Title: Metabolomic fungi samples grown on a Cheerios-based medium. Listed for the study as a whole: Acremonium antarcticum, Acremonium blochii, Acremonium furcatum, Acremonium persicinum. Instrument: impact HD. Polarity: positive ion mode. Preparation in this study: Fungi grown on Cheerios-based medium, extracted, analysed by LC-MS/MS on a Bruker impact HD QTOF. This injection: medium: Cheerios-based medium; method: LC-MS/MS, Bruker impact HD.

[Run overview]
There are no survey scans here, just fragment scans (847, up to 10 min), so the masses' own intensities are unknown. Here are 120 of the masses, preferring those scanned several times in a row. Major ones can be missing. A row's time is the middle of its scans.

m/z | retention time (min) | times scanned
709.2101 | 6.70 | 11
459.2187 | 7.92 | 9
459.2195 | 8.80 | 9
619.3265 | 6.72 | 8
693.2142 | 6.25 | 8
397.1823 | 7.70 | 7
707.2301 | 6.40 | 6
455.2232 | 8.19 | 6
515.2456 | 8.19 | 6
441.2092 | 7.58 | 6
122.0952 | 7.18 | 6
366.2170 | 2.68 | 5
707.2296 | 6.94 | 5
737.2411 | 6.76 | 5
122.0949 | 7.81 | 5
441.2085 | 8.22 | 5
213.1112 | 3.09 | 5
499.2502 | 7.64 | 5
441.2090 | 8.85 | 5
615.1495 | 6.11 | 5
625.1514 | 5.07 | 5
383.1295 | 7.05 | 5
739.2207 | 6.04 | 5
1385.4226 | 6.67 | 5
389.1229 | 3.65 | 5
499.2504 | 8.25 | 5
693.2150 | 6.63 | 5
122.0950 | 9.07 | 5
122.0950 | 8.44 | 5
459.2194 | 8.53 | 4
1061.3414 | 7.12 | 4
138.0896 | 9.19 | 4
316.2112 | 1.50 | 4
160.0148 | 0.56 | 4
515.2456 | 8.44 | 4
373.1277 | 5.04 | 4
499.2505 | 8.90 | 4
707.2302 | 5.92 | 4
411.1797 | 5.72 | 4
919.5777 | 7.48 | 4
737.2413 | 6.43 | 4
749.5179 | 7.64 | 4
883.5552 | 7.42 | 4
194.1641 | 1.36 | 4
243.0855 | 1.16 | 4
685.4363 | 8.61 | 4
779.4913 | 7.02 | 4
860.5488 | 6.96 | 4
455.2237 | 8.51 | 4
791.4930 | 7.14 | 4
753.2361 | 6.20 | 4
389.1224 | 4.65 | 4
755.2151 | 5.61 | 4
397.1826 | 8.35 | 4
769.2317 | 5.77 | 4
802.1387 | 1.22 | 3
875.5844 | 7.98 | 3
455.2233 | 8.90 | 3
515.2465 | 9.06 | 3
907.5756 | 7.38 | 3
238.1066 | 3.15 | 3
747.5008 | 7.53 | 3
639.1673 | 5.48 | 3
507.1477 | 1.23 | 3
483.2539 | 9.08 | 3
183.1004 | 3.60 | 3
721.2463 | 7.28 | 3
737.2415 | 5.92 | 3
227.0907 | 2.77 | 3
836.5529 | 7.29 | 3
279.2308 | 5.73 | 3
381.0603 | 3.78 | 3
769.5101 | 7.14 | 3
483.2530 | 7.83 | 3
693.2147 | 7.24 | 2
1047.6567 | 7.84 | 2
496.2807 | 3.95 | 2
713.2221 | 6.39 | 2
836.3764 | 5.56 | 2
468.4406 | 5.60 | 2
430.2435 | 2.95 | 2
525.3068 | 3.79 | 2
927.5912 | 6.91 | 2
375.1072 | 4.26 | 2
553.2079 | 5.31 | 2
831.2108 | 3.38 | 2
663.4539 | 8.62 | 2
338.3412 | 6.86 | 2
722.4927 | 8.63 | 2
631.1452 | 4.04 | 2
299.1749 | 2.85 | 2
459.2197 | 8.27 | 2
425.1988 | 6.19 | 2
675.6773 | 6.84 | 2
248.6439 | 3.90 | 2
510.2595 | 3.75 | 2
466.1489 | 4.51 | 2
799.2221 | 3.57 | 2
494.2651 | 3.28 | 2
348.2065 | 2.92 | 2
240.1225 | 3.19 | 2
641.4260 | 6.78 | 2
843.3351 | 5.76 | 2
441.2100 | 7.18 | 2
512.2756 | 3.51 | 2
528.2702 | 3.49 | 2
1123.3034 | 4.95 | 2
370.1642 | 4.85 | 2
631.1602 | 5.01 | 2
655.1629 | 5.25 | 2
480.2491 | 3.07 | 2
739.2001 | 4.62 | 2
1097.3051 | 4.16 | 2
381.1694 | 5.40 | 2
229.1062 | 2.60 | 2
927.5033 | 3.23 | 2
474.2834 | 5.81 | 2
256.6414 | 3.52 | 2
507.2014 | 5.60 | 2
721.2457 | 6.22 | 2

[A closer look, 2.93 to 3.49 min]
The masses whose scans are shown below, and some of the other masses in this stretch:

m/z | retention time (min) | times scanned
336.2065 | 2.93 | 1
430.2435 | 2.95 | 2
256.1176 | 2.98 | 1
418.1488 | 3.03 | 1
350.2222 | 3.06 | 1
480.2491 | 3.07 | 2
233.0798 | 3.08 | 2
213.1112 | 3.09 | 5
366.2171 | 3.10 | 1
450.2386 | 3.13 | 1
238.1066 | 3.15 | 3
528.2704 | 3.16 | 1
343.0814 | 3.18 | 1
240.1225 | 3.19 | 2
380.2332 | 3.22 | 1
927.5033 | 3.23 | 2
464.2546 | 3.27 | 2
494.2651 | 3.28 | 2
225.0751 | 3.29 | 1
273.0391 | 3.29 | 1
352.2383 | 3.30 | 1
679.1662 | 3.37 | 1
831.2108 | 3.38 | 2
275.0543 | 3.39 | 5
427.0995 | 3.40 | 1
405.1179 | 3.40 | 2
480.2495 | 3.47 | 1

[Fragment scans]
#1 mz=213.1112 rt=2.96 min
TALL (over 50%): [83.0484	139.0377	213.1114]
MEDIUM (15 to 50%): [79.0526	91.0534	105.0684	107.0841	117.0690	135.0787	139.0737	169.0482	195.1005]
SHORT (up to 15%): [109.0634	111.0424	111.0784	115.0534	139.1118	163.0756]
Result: Likely formula C11H16O4 ([M+H]+, ion C11H17O4+).
Fragment ions: 83.0484: C5H7O+; 91.0534: C7H7+; 105.0684: C8H9+; 107.0841: C8H11+; 109.0634: C7H9O+; 111.0424: C6H7O2+; 115.0534: C9H7+; 117.0690: C9H9+; 139.0377: C7H7O3+ (loss of C4H10O); 139.0737: C8H11O2+ (loss of C3H6O2); 139.1118: C9H15O+ (loss of C2H2O3); 163.0756: C10H11O2+; 169.0482: C8H9O4+ (loss of C3H8); 195.1005: C11H15O3+ (loss of H2O); 213.1114: C11H17O4+ (precursor)

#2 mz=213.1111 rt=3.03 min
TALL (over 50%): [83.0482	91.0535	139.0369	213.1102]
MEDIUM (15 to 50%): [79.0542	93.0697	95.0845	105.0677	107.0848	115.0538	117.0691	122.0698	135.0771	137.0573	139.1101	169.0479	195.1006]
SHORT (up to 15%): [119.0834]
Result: Ion formula C11H17O4+; adduct and structure open.
Fragment ions: 79.0542: C6H7+; 83.0482: C5H7O+; 91.0535: C7H7+; 93.0697: C7H9+; 95.0845: C7H11+; 107.0848: C8H11+; 115.0538: C9H7+; 117.0691: C9H9+; 139.1101: C9H15O+ (loss of C2H2O3); 169.0479: C8H9O4+ (loss of C3H8); 195.1006: C11H15O3+ (loss of H2O); 213.1102: C11H17O4+ (precursor)

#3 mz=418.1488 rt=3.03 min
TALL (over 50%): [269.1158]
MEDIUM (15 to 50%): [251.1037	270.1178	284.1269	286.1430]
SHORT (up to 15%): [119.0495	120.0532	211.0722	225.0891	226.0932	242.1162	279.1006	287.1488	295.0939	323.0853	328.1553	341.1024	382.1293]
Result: Best ion formula, uncertain: C21H24NO8+.
Fragment ions: 119.0495: C8H7O+; 225.0891: C15H13O2+; 226.0932: C7H16NO7+; 242.1162: C15H16NO2+; 269.1158: C17H17O3+; 279.1006: C18H15O3+; 284.1269: C17H18NO3+; 286.1430: C17H20NO3+; 295.0939: C18H15O4+; 328.1553: C19H22NO4+ (loss of C2H2O4); 341.1024: C19H17O6+ (loss of C2H7NO2); 382.1293: C21H20NO6+ (loss of 2 H2O)

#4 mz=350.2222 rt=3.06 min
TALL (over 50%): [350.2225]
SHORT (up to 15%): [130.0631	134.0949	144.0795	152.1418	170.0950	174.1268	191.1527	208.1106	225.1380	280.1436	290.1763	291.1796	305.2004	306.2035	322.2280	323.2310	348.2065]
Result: Likely formula C22H27N3O ([M+H]+, ion C22H28N3O+).
Chance of each structure for C22H27N3O [M+H]+: 0.34 CC1CCN2CC34Cc5c([nH]c6ccccc56)C(C)(C)C3CC12C(=O)N4; 0.08 Mangrovamide G, CC1CN2CC34Cc5c([nH]c6ccccc56)C(C)(C)C3CC2(C1)C(=O)N4; 0.58 not listed
Fragment ions: 134.0949: C9H12N+; 144.0795: C10H10N+; 152.1418: C10H18N+; 170.0950: C12H12N+; 174.1268: C12H16N+; 191.1527: C12H19N2+; 208.1106: C15H14N+; 225.1380: C15H17N2+; 280.1436: C17H18N3O+ (loss of C5H10); 305.2004: C21H25N2+ (loss of CH3NO); 322.2280: C21H28N3+ (loss of CO); 350.2225: C22H28N3O+ (precursor)

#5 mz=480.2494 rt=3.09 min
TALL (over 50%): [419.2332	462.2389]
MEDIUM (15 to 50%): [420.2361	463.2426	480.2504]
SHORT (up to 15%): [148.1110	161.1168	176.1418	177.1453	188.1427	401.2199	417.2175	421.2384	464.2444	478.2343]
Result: Likely formula C27H33N3O5 ([M+H]+, ion C27H34N3O5+).
Fragment ions: 148.1110: C10H14N+; 176.1418: C12H18N+; 188.1427: C13H18N+; 419.2332: C26H31N2O3+ (loss of CH3NO2); 462.2389: C27H32N3O4+ (loss of H2O); 480.2504: C27H34N3O5+ (precursor)

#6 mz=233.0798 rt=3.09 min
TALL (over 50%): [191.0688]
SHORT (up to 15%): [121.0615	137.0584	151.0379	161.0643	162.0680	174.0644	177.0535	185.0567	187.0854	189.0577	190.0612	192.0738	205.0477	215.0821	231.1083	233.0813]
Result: Likely formula C13H12O4 ([M+H]+, ion C13H13O4+). Likely class: Benzopyrans.
Chance of each structure for C13H12O4 [M+H]+: 0.22 Aloesone, CC(=O)Cc1cc(=O)c2c(C)cc(O)cc2o1; 0.06 2-acetonyl-5-hydroxy-7-methyl chromone, CC(=O)Cc1cc(=O)c2c(O)cc(C)cc2o1; 0.72 not listed
Fragment ions: 151.0379: C8H7O3+ (loss of C5H6O); 177.0535: C10H9O3+ (loss of C3H4O); 191.0688: C11H11O3+ (loss of C2H2O); 233.0813: C13H13O4+ (precursor)

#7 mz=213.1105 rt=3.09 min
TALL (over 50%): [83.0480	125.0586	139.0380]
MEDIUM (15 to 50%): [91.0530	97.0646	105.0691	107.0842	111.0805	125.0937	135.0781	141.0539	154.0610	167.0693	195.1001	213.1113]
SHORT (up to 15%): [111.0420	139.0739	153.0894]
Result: Best ion formula, uncertain: C11H17O4+.
Fragment ions: 83.0480: C5H7O+; 91.0530: C7H7+; 97.0646: C6H9O+; 105.0691: C8H9+; 107.0842: C8H11+; 111.0805: C7H11O+; 125.0586: C7H9O2+ (loss of C4H8O2); 139.0380: C7H7O3+ (loss of C4H10O); 139.0739: C8H11O2+ (loss of C3H6O2); 141.0539: C7H9O3+ (loss of C4H8O); 153.0894: C9H13O2+ (loss of C2H4O2); 167.0693: C9H11O3+ (loss of C2H6O); 195.1001: C11H15O3+ (loss of H2O); 213.1113: C11H17O4+ (precursor)

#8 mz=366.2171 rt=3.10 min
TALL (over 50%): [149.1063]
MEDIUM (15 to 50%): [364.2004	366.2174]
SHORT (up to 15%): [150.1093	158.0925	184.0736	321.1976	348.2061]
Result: Likely formula C22H27N3O2 ([M+H]+, ion C22H28N3O2+).
Fragment ions: 149.1063: C9H13N2+; 348.2061: C22H26N3O+ (loss of H2O); 366.2174: C22H28N3O2+ (precursor)

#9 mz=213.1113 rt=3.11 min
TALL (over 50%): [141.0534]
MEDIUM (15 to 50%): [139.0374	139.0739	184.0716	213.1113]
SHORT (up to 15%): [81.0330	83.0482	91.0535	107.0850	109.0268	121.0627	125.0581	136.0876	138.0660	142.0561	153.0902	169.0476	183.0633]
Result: Likely formula C11H16O4 ([M+H]+, ion C11H17O4+). Likely class: Pyrans.
Chance of each structure for C11H16O4 [M+H]+: 0.08 CCC(C)(O)c1cc(OC)c(C)c(=O)o1 (in silico); 0.03 CCC(C)(O)c1oc(=O)cc(OC)c1C (in silico); 0.89 not listed
Fragment ions: 81.0330: C5H5O+; 83.0482: C5H7O+; 91.0535: C7H7+; 107.0850: C8H11+; 125.0581: C7H9O2+ (loss of C4H8O2); 139.0374: C7H7O3+ (loss of C4H10O); 139.0739: C8H11O2+ (loss of C3H6O2); 141.0534: C7H9O3+ (loss of C4H8O); 153.0902: C9H13O2+ (loss of C2H4O2); 183.0633: C9H11O4+ (loss of C2H6); 213.1113: C11H17O4+ (precursor)

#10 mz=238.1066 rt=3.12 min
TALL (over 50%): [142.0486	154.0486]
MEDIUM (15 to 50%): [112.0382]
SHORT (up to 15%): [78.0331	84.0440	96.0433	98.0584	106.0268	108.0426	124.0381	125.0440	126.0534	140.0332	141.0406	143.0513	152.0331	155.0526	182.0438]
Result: Likely formula C12H15NO4 ([M+H]+, ion C12H16NO4+). Likely class: Pyridines and derivatives.
Chance of each structure for C12H15NO4 [M+H]+: 0.21 Isoflavipucine, Cc1cc2c(c(O)n1)OC(C(=O)CC(C)C)O2; 0.12 CC1=CC(=O)C2(OC2C(=O)CC(C)C)C(=O)N1; 0.67 not listed
Fragment ions: 96.0433: C5H6NO+; 112.0382: C5H6NO2+; 124.0381: C6H6NO2+; 126.0534: C6H8NO2+; 140.0332: C6H6NO3+ (loss of C6H10O); 142.0486: C6H8NO3+ (loss of C6H8O); 154.0486: C7H8NO3+ (loss of C5H8O)

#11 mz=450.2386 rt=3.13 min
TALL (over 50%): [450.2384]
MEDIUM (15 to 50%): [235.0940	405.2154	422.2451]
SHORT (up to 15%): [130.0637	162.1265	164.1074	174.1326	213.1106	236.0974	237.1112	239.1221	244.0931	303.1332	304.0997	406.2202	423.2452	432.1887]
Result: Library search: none. Formula: undetermined. Losses from the precursor: CO to 422.2451, CH3NO to 405.2154. By mass alone: 164.1074 C10H14NO+.

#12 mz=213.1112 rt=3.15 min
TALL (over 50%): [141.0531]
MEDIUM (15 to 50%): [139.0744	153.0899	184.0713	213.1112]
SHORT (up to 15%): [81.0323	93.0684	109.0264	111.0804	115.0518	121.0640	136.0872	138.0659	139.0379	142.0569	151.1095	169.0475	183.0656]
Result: Likely formula C11H16O4 ([M+H]+, ion C11H17O4+). Likely class: Pyrans.
Chance of each structure for C11H16O4 [M+H]+: 0.08 CCC(C)(O)c1cc(OC)c(C)c(=O)o1 (in silico); 0.03 CCC(C)(O)c1oc(=O)cc(OC)c1C (in silico); 0.89 not listed
Fragment ions: 81.0323: C5H5O+; 93.0684: C7H9+; 111.0804: C7H11O+; 121.0640: C8H9O+ (loss of C3H8O3); 139.0379: C7H7O3+ (loss of C4H10O); 139.0744: C8H11O2+ (loss of C3H6O2); 141.0531: C7H9O3+ (loss of C4H8O); 153.0899: C9H13O2+ (loss of C2H4O2); 183.0656: C9H11O4+ (loss of C2H6); 213.1112: C11H17O4+ (precursor)

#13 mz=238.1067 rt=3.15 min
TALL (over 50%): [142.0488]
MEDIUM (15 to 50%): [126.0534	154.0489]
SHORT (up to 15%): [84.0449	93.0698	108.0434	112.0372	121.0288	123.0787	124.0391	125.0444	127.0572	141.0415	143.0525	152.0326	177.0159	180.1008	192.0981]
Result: Likely formula C12H15NO4 ([M+H]+, ion C12H16NO4+). Likely class: Pyridines and derivatives.
Chance of each structure for C12H15NO4 [M+H]+: 0.21 Isoflavipucine, Cc1cc2c(c(O)n1)OC(C(=O)CC(C)C)O2; 0.12 CC1=CC(=O)C2(OC2C(=O)CC(C)C)C(=O)N1; 0.67 not listed
Fragment ions: 126.0534: C6H8NO2+; 142.0488: C6H8NO3+ (loss of C6H8O); 152.0326: C7H6NO3+ (loss of C5H10O); 154.0489: C7H8NO3+ (loss of C5H8O); 180.1008: C10H14NO2+ (loss of C2H2O2)

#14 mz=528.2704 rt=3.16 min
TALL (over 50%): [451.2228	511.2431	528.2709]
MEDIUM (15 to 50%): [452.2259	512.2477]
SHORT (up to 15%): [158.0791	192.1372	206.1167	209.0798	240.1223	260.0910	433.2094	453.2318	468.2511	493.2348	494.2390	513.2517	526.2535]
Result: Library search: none. Candidate ion formulas, none certain: C28H38N3O7+ 0.63. Assuming C28H38N3O7+: fragments: 511.2431 C28H35N2O7+, 493.2348 C28H33N2O6+, 468.2511 C26H34N3O5+, 451.2228 C26H31N2O5+, 433.2094 C26H29N2O4+, 240.1223 C12H18NO4+, 206.1167 C12H16NO2+, 192.1372 C12H18NO+. Losses from the precursor: NH3 to 511.2431.

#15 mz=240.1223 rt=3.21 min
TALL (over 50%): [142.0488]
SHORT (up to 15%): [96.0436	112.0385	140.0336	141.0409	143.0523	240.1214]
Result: [M+H]+, C12H17NO4, c1(=O)[nH]c(C)cc2c1OC(C(O)CC(C)C)O2, Dihydroisoflavipucine [level 2]. (Pyridines and derivatives).
Fragment ions: 96.0436: C5H6NO+; 112.0385: C5H6NO2+; 140.0336: C6H6NO3+; 142.0488: C6H8NO3+ (loss of C6H10O); 240.1214: C12H18NO4+ (precursor)

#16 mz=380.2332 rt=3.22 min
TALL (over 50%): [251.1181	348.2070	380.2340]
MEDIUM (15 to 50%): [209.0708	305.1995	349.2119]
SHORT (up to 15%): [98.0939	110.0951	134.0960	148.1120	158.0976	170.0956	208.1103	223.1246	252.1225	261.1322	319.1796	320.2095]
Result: Likely formula C23H29N3O2 ([M+H]+, ion C23H30N3O2+).
Fragment ions: 110.0951: C7H12N+; 134.0960: C9H12N+; 148.1120: C10H14N+; 170.0956: C12H12N+; 208.1103: C15H14N+; 209.0708: C13H9N2O+; 251.1181: C16H15N2O+; 305.1995: C21H25N2+ (loss of C2H5NO2); 319.1796: C21H23N2O+ (loss of C2H7NO); 320.2095: C21H26N3+ (loss of C2H4O2); 348.2070: C22H26N3O+ (loss of CH4O); 380.2340: C23H30N3O2+ (precursor)

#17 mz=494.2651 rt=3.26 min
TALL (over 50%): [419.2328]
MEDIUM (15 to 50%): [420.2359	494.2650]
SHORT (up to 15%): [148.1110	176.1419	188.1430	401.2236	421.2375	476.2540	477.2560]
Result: Tentatively Paraherquamide, CN1C(=O)C23CC4C1(CN2CCC3(C)O)CC1(C(O)=Nc2c1ccc1c2OC=CC(C)(C)O1)C4(C)C (C28H35N3O5, [M+H]+). Likely class: Azaspirodecane derivatives.
Chance of each structure for C28H35N3O5 [M+H]+: 0.59 Paraherquamide, CN1C(=O)C23CC4C1(CN2CCC3(C)O)CC1(C(O)=Nc2c1ccc1c2OC=CC(C)(C)O1)C4(C)C; 0.07 CN1C(=O)C23CCCCN2C(O)C12CC1(C(=O)Nc4c1ccc1c4OC=CC(C)(C)O1)C(C)(C)C2C3; 0.05 Mangrovamide B, CC1CC23CC4C(CC5(C(=O)Nc6c5ccc5c6C(=O)CC(C)(C)O5)C4(C)C)(C[N+]2([O-])C1)N(C)C3=O; 0.04 Mangrovamide E, CC1CN2C(O)C34CC5(C(=O)Nc6c5ccc5c6C(=O)CC(C)(C)O5)C(C)(C)C3CC2(C1)C(=O)N4C; 0.25 not listed
Fragment ions: 148.1110: C10H14N+; 176.1419: C12H18N+; 419.2328: C26H31N2O3+ (loss of C2H5NO2); 476.2540: C28H34N3O4+ (loss of H2O); 494.2650: C28H36N3O5+ (precursor)

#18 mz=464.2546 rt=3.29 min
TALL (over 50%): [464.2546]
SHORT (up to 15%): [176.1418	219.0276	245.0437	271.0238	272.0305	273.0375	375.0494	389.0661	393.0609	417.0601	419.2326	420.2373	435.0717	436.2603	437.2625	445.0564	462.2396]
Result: Best ion formula, uncertain: C27H34N3O4+.

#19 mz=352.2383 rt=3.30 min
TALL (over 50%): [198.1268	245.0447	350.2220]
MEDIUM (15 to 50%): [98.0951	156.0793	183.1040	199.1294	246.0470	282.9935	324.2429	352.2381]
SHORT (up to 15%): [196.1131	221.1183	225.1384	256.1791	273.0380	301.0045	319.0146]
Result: Best ion formula, uncertain: C22H30N3O+.

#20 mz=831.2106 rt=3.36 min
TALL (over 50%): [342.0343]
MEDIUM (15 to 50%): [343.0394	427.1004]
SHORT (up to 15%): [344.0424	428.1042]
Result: Likely formula C20H20O9 ([2M+Na]+, ion C40H40NaO18+). Another ion of the same compound would help confirm this.

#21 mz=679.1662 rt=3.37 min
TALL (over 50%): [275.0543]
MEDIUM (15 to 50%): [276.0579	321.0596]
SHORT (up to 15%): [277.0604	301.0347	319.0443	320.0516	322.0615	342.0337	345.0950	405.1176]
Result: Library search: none. Candidate ion formulas, none certain: C34H31O15+ 0.41.

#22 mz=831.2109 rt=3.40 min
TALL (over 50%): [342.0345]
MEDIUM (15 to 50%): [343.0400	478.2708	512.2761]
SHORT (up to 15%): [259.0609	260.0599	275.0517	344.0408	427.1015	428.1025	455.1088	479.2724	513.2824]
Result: Likely formula C20H20O9 ([2M+Na]+, ion C40H40NaO18+). Another ion of the same compound would help confirm this.

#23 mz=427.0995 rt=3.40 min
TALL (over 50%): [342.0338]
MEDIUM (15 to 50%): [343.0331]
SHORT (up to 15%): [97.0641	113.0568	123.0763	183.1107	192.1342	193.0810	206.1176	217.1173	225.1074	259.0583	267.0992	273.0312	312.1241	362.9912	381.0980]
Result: Comes out with scan 20, and the two masses fit one molecule, C20H20O9, as [2M+Na]+ there and [M+Na]+ here. The ion is then C20H20NaO9+.
Fragment ions: 97.0641: C6H9O+; 113.0568: C4H10NaO2+

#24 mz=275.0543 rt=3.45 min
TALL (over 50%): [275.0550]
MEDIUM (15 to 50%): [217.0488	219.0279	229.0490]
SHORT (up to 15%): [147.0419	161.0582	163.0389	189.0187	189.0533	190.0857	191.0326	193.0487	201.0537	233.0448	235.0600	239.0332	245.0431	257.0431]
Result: Likely formula C14H10O6 ([M+H]+, ion C14H11O6+).
Chance of each structure for C14H10O6 [M+H]+: 0.22 Parasperone A, O=c1cc(CO)oc2cc3cc(O)cc(O)c3c(O)c12; 0.78 not listed
Fragment ions: 161.0582: C10H9O2+; 163.0389: C9H7O3+; 189.0533: C11H9O3+ (loss of C3H2O3); 191.0326: C10H7O4+ (loss of C4H4O2); 193.0487: C10H9O4+ (loss of C4H2O2); 201.0537: C12H9O3+ (loss of C2H2O3); 217.0488: C12H9O4+ (loss of C2H2O2); 219.0279: C11H7O5+ (loss of C3H4O); 229.0490: C13H9O4+ (loss of CH2O2); 233.0448: C12H9O5+ (loss of C2H2O); 245.0431: C13H9O5+ (loss of CH2O); 257.0431: C14H9O5+ (loss of H2O); 275.0550: C14H11O6+ (precursor)

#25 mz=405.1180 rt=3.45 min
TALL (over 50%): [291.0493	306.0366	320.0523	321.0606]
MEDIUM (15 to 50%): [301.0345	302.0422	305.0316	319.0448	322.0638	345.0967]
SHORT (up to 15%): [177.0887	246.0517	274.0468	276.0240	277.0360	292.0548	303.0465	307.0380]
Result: Elutes with scan 20, and the two masses fit one molecule, C20H20O9, as [2M+Na]+ there and [M+H]+ here. [M+H]+ of C20H20O9; a weak lead is Sculezonone B, COc1c(O)c2c3c(c(O)c(O)c(C)c3c1O)C(=O)C(O)(C(C)(C)C(C)=O)C2=O or something close to it.
Chance of each structure for C20H20O9 [M+H]+: 0.32 Sculezonone B, COc1c(O)c2c3c(c(O)c(O)c(C)c3c1O)C(=O)C(O)(C(C)(C)C(C)=O)C2=O; 0.03 COc1c(O)c2c3c(c(C)c(O)c(O)c3c1O)C(=O)C(O)(C(C)(C)C(C)=O)C2=O (in silico); 0.65 not listed
Fragment ions: 291.0493: C14H11O7+; 301.0345: C15H9O7+; 319.0448: C15H11O8+ (loss of C5H10O); 321.0606: C15H13O8+ (loss of C5H8O); 345.0967: C18H17O7+ (loss of C2H4O2)

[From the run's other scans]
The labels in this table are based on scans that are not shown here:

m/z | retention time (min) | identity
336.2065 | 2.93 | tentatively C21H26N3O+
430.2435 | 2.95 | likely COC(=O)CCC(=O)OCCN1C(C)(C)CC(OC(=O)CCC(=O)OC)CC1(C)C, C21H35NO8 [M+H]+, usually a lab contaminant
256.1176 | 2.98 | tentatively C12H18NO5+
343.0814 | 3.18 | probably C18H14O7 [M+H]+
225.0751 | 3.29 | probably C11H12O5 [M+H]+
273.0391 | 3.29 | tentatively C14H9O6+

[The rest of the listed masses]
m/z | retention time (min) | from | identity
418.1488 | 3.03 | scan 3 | tentatively C21H24NO8+
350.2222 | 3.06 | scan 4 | probably C22H27N3O [M+H]+
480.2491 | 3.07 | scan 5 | probably C27H33N3O5 [M+H]+
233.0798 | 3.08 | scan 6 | probably C13H12O4 [M+H]+
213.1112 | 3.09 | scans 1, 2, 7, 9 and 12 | probably C11H16O4 [M+H]+
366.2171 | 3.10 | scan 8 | probably C22H27N3O2 [M+H]+
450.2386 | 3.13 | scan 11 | unlabelled
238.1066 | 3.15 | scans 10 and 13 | probably C12H15NO4 [M+H]+
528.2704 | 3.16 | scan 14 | unlabelled
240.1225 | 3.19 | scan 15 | putatively Dihydroisoflavipucine, C12H17NO4 [M+H]+
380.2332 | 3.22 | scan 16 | probably C23H29N3O2 [M+H]+
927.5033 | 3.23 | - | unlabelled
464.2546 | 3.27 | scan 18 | tentatively C27H34N3O4+
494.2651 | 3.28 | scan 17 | tentatively Paraherquamide, C28H35N3O5 [M+H]+
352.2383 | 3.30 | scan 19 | tentatively C22H30N3O+
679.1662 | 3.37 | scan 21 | unlabelled
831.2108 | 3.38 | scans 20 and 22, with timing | probably [2M+Na]+ of the molecule that gives 405.1179 (tentatively Sculezonone B or an isomer)
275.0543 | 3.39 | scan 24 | probably C14H10O6 [M+H]+
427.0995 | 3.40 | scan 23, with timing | probably [M+Na]+ of the molecule that gives 405.1179 (tentatively Sculezonone B or an isomer)
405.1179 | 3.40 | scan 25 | tentatively Sculezonone B or an isomer, C20H20O9 [M+H]+
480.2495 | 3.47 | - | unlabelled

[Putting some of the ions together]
- At 3.40 min, 3 masses probably come from one molecule, tentatively Sculezonone B or an isomer (C20H20O9): 405.1179 [M+H]+, 427.0995 [M+Na]+ and 831.2108 [2M+Na]+.